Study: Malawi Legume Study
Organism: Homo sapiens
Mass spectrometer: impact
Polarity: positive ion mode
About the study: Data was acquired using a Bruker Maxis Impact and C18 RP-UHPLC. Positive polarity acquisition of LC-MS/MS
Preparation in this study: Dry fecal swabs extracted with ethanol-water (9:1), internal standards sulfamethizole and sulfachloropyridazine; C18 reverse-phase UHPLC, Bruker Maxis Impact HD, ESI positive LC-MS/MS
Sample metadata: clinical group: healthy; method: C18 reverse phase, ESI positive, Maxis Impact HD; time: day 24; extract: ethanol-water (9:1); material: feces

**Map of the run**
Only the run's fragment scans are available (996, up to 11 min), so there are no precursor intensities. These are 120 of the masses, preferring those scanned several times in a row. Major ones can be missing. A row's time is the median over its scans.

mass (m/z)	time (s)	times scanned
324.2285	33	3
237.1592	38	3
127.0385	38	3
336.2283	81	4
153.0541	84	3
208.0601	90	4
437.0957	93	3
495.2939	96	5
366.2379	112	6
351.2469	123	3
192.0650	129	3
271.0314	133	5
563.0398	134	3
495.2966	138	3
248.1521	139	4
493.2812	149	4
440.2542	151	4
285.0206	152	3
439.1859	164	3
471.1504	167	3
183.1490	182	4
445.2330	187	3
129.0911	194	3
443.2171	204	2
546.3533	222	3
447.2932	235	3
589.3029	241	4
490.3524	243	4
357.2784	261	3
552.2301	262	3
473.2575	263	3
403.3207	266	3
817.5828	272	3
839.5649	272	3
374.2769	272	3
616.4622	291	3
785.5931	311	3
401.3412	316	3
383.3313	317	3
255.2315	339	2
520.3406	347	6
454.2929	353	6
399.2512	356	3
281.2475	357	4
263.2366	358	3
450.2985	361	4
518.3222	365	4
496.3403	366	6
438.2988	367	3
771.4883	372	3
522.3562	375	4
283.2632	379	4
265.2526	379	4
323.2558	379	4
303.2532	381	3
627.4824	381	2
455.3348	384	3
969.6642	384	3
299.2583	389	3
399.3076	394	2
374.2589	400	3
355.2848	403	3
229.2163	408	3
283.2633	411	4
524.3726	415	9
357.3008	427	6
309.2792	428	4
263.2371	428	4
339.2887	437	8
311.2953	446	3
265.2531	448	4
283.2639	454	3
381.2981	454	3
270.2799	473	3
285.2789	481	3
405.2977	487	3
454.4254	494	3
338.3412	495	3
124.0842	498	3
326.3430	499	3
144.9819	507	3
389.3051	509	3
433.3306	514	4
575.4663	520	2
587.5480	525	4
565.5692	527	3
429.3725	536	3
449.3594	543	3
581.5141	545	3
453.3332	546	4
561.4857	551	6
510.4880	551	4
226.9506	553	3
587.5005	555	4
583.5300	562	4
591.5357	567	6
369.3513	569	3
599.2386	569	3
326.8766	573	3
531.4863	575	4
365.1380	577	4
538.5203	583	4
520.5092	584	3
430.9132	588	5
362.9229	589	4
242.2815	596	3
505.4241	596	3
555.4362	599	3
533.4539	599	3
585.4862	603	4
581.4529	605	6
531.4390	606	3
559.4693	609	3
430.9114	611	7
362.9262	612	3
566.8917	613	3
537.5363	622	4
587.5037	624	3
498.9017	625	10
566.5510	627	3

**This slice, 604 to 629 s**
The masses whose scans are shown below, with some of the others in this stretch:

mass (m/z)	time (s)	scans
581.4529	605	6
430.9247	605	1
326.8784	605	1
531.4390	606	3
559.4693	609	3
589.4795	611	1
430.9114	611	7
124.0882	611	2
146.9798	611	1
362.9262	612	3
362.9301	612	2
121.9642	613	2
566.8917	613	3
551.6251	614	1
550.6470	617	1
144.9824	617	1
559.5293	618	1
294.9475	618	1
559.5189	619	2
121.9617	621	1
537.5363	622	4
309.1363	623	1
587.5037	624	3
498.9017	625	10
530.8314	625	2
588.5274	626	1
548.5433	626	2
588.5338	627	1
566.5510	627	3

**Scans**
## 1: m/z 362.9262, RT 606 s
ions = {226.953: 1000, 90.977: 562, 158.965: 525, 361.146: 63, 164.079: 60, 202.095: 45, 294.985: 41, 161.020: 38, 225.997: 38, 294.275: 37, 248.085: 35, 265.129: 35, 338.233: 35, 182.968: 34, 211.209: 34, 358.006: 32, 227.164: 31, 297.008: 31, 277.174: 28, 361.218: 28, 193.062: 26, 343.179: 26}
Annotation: Reads as salt cluster ion.

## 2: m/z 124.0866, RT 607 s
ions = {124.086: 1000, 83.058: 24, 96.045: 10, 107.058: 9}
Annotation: The ion is C6H10N3+.

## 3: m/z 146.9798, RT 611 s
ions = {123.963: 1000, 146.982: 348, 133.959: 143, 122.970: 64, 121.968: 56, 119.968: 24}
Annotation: Reads as inorganic or metal-containing ion.

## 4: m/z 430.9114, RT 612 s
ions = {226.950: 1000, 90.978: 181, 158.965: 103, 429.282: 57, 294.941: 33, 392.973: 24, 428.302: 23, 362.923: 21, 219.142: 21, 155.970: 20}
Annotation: Reads as salt cluster ion.

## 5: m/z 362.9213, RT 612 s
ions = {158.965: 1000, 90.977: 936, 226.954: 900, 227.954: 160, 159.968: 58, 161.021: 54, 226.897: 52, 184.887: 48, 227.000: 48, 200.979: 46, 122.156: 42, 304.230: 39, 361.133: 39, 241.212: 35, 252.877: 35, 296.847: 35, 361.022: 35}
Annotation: Reads as inorganic or metal-containing ion.

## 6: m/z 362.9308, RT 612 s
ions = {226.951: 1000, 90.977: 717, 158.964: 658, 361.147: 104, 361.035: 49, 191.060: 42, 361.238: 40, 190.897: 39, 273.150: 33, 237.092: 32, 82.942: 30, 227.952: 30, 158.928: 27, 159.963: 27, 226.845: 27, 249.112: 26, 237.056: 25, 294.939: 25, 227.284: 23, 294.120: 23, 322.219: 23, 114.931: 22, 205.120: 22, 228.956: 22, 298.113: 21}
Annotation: Likely salt cluster ion: C2H9O10SNa6+.

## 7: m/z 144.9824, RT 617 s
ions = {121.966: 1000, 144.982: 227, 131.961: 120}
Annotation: Reads as inorganic or metal-containing ion.

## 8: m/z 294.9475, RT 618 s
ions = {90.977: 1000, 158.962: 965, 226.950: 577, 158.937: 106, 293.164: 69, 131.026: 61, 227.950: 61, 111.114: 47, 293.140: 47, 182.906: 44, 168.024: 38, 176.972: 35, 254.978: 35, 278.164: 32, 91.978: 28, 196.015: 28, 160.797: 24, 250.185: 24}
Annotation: Reads as inorganic or metal-containing ion.

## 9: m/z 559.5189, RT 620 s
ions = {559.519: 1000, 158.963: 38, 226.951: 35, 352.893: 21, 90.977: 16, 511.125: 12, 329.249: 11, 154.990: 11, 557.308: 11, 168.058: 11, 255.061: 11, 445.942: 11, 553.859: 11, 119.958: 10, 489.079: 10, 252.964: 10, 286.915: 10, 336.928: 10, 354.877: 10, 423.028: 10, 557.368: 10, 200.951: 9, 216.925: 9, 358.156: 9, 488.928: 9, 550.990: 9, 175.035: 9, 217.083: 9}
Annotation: Tentative composition C34H68N2NaO2+. Another ion of the same compound would help confirm this.

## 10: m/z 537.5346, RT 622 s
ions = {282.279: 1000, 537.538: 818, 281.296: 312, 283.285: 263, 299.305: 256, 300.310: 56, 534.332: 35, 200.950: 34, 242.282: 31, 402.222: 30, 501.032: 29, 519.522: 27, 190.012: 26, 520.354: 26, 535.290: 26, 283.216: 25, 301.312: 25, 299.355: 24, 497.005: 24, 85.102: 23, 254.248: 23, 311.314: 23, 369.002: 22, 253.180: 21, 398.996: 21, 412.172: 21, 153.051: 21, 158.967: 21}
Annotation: [M+H]+ of C34H68N2O2; a weak lead is N-[2-(hexadecanoylamino)ethyl]hexadecanamide, CCCCCCCCCCCCCCCC(=O)NCCNC(=O)CCCCCCCCCCCCCCC or something close to it. Class: Fatty Acyls. This scan alone may not settle the call.
Peak formulas, by exact mass: 281.296 = C18H37N2+; 282.279 = C18H36NO+; 299.305 = C18H39N2O+; 537.538 = precursor

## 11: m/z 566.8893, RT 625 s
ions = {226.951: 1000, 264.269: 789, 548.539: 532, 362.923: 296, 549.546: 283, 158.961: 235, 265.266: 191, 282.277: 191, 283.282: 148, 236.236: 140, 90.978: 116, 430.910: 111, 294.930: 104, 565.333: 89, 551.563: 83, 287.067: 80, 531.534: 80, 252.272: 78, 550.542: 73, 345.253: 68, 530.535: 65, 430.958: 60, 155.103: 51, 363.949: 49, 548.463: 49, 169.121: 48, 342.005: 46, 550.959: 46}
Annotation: Reads as salt cluster ion. This scan alone may not settle the call.

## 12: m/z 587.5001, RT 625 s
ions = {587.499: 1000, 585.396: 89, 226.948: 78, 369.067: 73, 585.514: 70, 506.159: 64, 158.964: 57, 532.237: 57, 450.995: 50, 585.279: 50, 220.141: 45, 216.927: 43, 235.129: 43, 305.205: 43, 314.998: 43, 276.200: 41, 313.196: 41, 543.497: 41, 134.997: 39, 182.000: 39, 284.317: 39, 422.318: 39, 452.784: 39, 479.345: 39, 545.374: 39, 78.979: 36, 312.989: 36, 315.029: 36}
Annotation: Tentative composition C36H68NaO4+. Another ion of the same compound would help confirm this.

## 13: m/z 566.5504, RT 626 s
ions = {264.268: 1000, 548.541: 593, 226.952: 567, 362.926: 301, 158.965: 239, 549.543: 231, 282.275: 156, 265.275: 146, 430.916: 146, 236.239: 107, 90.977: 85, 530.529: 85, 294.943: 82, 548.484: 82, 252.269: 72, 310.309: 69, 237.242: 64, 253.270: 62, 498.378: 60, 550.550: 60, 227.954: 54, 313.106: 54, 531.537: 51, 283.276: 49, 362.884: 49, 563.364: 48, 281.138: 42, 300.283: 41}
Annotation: The ion is C36H72NO3+. This scan alone may not settle the call.

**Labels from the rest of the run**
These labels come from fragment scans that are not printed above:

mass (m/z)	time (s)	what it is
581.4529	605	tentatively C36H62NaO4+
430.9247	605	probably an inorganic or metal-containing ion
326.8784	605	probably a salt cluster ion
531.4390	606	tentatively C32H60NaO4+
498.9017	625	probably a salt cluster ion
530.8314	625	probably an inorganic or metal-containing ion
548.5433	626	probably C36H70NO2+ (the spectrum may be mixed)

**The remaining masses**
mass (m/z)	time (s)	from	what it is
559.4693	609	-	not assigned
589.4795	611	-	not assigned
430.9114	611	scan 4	probably a salt cluster ion
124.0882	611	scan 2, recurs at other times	probably C6H10N3+ (perhaps background, or a peak's tail)
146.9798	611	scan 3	probably an inorganic or metal-containing ion
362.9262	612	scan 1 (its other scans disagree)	probably a salt cluster ion
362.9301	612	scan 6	probably a salt cluster ion
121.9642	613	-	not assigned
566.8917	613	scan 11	probably a salt cluster ion
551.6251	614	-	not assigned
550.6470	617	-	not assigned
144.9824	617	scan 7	probably an inorganic or metal-containing ion
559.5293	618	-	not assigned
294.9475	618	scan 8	probably an inorganic or metal-containing ion
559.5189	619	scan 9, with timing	probably [M+Na]+ of the molecule that gives 537.5363 (tentatively N-[2-(hexadecanoylamino)ethyl]hexadecanamide or an isomer), usually a lab contaminant
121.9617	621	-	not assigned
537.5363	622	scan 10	tentatively N-[2-(hexadecanoylamino)ethyl]hexadecanamide or an isomer, C34H68N2O2 [M+H]+, usually a lab contaminant
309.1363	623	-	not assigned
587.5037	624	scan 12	tentatively C36H68NaO4+
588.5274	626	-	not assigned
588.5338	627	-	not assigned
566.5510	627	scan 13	probably C36H72NO3+

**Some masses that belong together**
- At 622 s, 2 masses probably come from one molecule, tentatively N-[2-(hexadecanoylamino)ethyl]hexadecanamide or an isomer (C34H68N2O2), usually a lab contaminant: 537.5363 [M+H]+ and 559.5189 [M+Na]+.